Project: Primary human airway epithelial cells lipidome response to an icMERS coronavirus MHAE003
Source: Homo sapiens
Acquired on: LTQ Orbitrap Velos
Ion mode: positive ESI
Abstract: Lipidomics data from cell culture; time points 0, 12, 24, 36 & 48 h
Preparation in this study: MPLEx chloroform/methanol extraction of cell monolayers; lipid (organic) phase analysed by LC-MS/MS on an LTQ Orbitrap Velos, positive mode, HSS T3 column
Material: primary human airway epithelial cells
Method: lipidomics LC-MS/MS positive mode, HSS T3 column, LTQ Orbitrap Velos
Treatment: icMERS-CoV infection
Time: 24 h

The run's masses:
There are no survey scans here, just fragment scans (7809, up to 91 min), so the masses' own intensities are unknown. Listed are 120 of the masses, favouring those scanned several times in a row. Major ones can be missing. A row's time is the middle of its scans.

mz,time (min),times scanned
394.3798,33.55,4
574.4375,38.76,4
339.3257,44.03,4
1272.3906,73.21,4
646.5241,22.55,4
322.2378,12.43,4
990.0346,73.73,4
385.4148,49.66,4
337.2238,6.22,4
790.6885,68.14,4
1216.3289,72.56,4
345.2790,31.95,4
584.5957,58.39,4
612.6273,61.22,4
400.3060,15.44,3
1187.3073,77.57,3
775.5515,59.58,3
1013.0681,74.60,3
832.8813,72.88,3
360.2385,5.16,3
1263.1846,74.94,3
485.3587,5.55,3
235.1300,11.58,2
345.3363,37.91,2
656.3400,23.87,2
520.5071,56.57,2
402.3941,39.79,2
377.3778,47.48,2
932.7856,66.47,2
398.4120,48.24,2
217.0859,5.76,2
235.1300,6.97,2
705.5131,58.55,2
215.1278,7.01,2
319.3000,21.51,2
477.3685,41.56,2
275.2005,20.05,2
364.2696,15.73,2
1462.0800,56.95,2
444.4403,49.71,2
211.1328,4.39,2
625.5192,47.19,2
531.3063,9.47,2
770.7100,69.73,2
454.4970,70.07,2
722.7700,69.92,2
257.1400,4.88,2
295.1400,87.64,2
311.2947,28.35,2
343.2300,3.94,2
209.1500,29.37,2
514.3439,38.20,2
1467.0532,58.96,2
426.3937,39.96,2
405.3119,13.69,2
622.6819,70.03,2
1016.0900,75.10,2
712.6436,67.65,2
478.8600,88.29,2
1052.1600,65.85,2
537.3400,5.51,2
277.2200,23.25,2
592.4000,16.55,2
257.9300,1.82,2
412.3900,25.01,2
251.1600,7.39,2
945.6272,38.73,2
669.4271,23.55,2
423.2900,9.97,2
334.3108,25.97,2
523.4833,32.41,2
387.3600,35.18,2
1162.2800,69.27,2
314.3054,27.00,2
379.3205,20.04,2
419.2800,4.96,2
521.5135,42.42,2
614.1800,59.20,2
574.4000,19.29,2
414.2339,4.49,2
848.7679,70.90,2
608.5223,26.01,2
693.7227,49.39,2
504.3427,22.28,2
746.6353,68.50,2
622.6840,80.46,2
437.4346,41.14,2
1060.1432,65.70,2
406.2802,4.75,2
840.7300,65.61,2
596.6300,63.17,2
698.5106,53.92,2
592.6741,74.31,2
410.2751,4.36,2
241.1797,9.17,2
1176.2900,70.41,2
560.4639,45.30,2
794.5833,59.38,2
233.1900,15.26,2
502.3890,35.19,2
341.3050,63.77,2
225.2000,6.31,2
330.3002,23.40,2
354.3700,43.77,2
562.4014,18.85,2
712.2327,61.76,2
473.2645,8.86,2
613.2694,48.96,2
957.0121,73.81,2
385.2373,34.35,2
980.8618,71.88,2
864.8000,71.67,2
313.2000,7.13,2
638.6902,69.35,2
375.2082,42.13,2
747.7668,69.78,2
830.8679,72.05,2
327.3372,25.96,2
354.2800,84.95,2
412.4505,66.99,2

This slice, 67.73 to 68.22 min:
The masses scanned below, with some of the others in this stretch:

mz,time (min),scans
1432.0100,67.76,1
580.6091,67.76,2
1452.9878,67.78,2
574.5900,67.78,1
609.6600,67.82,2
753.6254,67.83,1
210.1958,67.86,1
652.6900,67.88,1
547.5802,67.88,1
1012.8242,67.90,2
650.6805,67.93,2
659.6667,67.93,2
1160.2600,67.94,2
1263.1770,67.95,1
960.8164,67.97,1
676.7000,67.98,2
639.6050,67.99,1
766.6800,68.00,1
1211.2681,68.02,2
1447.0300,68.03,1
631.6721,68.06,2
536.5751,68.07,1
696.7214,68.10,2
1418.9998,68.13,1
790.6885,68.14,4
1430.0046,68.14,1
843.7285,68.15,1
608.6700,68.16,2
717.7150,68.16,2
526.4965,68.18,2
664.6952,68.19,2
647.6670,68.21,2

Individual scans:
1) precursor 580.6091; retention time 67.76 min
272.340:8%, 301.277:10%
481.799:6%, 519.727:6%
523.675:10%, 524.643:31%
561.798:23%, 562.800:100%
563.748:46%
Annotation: Reads as inorganic or metal-containing ion. Confidence 0.80.

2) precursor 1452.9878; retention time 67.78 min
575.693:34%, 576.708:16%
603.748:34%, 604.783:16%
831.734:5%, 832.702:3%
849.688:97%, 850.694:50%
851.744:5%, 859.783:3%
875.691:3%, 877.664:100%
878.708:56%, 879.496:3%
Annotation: Ion formula probably C79H146NaO17P2+. What was isolated is the M+1 isotope of that ion.

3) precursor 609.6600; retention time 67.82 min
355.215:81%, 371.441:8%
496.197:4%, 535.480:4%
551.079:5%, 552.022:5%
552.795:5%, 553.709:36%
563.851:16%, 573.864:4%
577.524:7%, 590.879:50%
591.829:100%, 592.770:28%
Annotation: Reads as inorganic or metal-containing ion. This scan alone may not settle the call. Confidence 0.78.

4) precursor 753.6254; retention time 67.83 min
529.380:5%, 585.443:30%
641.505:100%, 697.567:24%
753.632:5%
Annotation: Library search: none. Ranked ion formulas (unconfirmed): C44H86N2O5P+, score 0.14. Neutral losses: C4H8 to 697.567.

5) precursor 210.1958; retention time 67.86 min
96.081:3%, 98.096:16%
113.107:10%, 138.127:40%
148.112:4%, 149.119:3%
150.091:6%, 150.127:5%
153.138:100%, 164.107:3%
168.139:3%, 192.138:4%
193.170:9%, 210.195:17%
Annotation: C12H24N3+; most likely C12H23N3 as [M+H]+. No structure assigned. Confidence 0.85.
Annotated peaks: 98.096: C6H12N+; 113.107: C6H13N2+ (loss of C6H11N); 138.127: C9H16N+ (loss of C3H8N2); 150.127: C10H16N+ (loss of C2H8N2); 153.138: C9H17N2+ (loss of C3H7N); 193.170: C12H21N2+ (loss of NH3); 210.195: C12H24N3+ precursor

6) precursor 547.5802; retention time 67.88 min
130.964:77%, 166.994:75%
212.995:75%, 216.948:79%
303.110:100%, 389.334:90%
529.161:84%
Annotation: Ion formula probably C38H75O+. This scan alone may not settle the call.

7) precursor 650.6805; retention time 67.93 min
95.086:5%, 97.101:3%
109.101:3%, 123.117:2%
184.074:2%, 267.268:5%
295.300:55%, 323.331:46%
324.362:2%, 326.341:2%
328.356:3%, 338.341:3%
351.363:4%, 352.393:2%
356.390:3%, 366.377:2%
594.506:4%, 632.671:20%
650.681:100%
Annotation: Ion formula probably C43H88NO2+. Confidence 0.68.
Annotated peaks: 95.086: C7H11+; 97.101: C7H13+; 109.101: C8H13+; 267.268: C18H35O+; 295.300: C20H39O+; 323.331: C22H43O+; 324.362: C22H46N+; 328.356: C21H46NO+; 338.341: C22H44NO+; 351.363: C24H47O+; 352.393: C24H50N+; 356.390: C23H50NO+; 632.671: C43H86NO+ (loss of H2O); 650.681: C43H88NO2+ precursor

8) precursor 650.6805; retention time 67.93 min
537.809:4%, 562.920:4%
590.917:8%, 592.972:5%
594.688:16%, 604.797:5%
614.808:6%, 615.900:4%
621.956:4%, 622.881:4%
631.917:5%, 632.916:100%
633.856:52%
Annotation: Ion formula probably C43H88NO2+. This scan alone may not settle the call.

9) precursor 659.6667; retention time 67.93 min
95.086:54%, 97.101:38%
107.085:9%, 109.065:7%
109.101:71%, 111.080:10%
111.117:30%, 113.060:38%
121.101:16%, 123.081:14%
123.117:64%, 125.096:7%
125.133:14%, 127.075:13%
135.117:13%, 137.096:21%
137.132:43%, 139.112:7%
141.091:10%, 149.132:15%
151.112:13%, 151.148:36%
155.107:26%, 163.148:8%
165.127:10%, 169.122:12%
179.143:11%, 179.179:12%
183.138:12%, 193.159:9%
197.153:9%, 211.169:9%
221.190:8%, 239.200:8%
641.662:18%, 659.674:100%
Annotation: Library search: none. Ranked ion formulas (unconfirmed): C45H87O2+, score 0.81. If C45H87O2+: assigned ions: 641.662 C45H85O+, 239.200 C15H27O2+, 221.190 C15H25O+, 211.169 C13H23O2+, 197.153 C12H21O2+, 193.159 C13H21O+, 183.138 C11H19O2+, 179.179 C13H23+, 179.143 C12H19O+, 169.122 C10H17O2+, 165.127 C11H17O+, 163.148 C12H19+, 155.107 C9H15O2+, 151.148 C11H19+, 151.112 C10H15O+, 149.132 C11H17+, 141.091 C8H13O2+, 139.112 C9H15O+, 137.132 C10H17+, 137.096 C9H13O+, 135.117 C10H15+, 127.075 C7H11O2+, 125.133 C9H17+, 125.096 C8H13O+, 123.117 C9H15+, 123.081 C8H11O+, 121.101 C9H13+, 113.060 C6H9O2+, 111.117 C8H15+, 111.080 C7H11O+, 109.101 C8H13+, 109.065 C7H9O+, 107.085 C8H11+, 97.101 C7H13+, 95.086 C7H11+.

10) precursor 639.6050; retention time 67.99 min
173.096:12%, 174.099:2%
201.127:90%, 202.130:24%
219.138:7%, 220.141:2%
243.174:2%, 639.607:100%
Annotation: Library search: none. Ranked ion formulas (unconfirmed): C44H79O2+, score 0.70; C39H79N2O4+, score 0.23. Top candidate: [M+H]+ of C44H78O2. If C44H79O2+: assigned ions: 219.138 C14H19O2+, 201.127 C14H17O+, 173.096 C12H13O+.

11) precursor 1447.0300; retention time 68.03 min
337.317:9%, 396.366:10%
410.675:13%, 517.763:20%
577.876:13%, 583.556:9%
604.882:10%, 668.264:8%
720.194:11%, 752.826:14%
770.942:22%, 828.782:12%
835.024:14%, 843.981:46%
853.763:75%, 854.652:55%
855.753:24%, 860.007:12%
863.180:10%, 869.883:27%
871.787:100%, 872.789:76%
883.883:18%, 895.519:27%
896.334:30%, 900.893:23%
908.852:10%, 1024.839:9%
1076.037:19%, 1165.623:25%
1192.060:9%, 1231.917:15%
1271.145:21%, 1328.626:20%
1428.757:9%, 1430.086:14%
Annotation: Ion formula probably C79H150NO17P2+. Another ion of the same compound would help confirm this. Some main peaks are unassigned, so the spectrum may be mixed.

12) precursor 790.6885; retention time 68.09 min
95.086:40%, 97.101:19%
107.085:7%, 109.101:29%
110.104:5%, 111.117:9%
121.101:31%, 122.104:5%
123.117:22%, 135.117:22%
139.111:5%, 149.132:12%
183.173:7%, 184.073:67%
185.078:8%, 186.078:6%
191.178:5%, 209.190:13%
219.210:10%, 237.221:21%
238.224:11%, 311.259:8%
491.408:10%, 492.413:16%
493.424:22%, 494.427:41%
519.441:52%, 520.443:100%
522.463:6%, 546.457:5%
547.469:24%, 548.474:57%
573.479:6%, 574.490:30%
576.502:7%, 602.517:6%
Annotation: triacylglycerol; TG 46:3; C49H88O6; [M+NH4]+. Only the total of carbons and double bonds is known.
Annotated peaks: 95.086: C7H11+; 97.101: C7H13+; 107.085: C8H11+; 109.101: C8H13+; 111.117: C8H15+; 121.101: C9H13+; 123.117: C9H15+; 135.117: C10H15+; 139.111: C9H15O+; 149.132: C11H17+; 183.173: C12H23O+; 191.178: C14H23+; 209.190: C14H25O+; 219.210: C16H27+; 237.221: C16H29O+; 311.259: C19H35O3+; 491.408: C31H55O4+; 493.424: C31H57O4+; 519.441: C33H59O4+; 547.469: C35H63O4+; 576.502: C36H66NO4+; 602.517: C38H68NO4+

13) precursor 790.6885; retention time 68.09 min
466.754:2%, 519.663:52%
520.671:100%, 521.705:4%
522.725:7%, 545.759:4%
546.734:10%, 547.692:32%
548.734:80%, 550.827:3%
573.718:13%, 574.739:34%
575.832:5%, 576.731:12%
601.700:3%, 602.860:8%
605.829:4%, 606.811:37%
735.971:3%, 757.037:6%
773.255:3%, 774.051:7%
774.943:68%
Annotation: Composition C49H92NO6+; not identified further. This scan alone may not settle the call. Some main peaks are unassigned, so the spectrum may be mixed.

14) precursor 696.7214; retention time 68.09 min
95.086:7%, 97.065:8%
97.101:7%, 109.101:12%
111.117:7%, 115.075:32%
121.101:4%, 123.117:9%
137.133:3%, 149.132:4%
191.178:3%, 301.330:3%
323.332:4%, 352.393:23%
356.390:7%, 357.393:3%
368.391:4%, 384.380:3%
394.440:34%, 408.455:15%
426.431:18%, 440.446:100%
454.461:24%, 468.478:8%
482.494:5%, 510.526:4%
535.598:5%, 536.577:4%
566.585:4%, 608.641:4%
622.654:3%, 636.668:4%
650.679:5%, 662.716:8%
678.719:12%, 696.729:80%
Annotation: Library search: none. Ranked ion formulas (unconfirmed): C45H94NO3+, score 0.50. Small ions: 123.117 C9H15+, 111.117 C8H15+, 109.101 C8H13+, 97.101 C7H13+, 95.086 C7H11+.

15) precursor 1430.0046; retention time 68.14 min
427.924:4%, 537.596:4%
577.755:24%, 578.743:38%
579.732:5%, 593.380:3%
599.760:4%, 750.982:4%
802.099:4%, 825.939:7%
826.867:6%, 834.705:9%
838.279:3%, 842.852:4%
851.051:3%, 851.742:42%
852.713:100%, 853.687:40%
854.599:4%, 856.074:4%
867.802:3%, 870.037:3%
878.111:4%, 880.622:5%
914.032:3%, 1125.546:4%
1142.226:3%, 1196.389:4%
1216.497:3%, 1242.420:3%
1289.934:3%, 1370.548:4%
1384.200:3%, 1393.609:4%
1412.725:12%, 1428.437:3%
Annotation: Ion formula probably C79H147O17P2+. Another ion of the same compound would help confirm this. Some main peaks are unassigned, so the spectrum may be mixed.

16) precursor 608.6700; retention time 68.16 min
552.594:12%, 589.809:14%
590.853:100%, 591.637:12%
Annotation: Ion formula probably C41H86NO+.

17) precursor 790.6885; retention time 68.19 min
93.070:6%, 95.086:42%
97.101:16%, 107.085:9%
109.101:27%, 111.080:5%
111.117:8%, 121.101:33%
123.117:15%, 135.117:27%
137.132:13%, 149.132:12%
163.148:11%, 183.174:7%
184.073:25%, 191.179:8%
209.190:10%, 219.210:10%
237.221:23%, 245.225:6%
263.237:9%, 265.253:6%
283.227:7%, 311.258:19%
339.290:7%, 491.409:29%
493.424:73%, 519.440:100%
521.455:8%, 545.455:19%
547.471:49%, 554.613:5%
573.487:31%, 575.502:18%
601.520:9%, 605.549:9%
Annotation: Lipid: TG 46:3 (C49H88O6, [M+NH4]+).
Annotated peaks: 93.070: C7H9+; 95.086: C7H11+; 97.101: C7H13+; 107.085: C8H11+; 109.101: C8H13+; 111.080: C7H11O+; 111.117: C8H15+; 121.101: C9H13+; 123.117: C9H15+; 135.117: C10H15+; 137.132: C10H17+; 149.132: C11H17+; 163.148: C12H19+; 183.174: C12H23O+; 191.179: C14H23+; 209.190: C14H25O+; 219.210: C16H27+; 237.221: C16H29O+; 245.225: C18H29+; 263.237: C18H31O+; 265.253: C18H33O+; 283.227: C17H31O3+; 311.258: C19H35O3+; 339.290: C21H39O3+; 491.409: C31H55O4+; 493.424: C31H57O4+; 519.440: C33H59O4+; 521.455: C33H61O4+; 545.455: C35H61O4+; 547.471: C35H63O4+; 573.487: C37H65O4+; 575.502: C37H67O4+; 601.520: C39H69O4+; 605.549: C39H73O4+

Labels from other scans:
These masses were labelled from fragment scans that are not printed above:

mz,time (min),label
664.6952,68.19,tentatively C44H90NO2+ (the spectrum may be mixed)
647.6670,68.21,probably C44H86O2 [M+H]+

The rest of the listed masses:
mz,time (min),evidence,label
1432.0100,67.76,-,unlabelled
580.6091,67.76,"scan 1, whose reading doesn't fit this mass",unlabelled
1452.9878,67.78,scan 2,perhaps an isotope peak of C79H146NaO17P2+
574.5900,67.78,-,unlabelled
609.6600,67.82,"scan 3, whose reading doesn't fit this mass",unlabelled
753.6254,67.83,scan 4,unlabelled
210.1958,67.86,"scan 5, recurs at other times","probably C12H23N3 [M+H]+ (perhaps background, or a peak's tail)"
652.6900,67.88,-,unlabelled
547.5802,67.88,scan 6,tentatively C38H75O+
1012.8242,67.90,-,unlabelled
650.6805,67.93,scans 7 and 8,tentatively C43H88NO2+
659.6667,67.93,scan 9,unlabelled
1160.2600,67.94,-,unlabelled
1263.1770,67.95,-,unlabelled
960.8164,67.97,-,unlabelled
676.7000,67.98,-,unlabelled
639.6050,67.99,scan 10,unlabelled
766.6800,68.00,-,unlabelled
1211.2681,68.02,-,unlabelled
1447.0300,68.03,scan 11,tentatively C79H150NO17P2+ (the spectrum may be mixed)
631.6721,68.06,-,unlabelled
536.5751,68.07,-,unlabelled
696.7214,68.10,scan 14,unlabelled
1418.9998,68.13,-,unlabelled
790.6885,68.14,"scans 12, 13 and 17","TG 46:3, C49H88O6 [M+NH4]+"
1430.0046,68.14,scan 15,tentatively C79H147O17P2+ (the spectrum may be mixed)
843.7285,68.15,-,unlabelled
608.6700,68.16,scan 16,tentatively C41H86NO+
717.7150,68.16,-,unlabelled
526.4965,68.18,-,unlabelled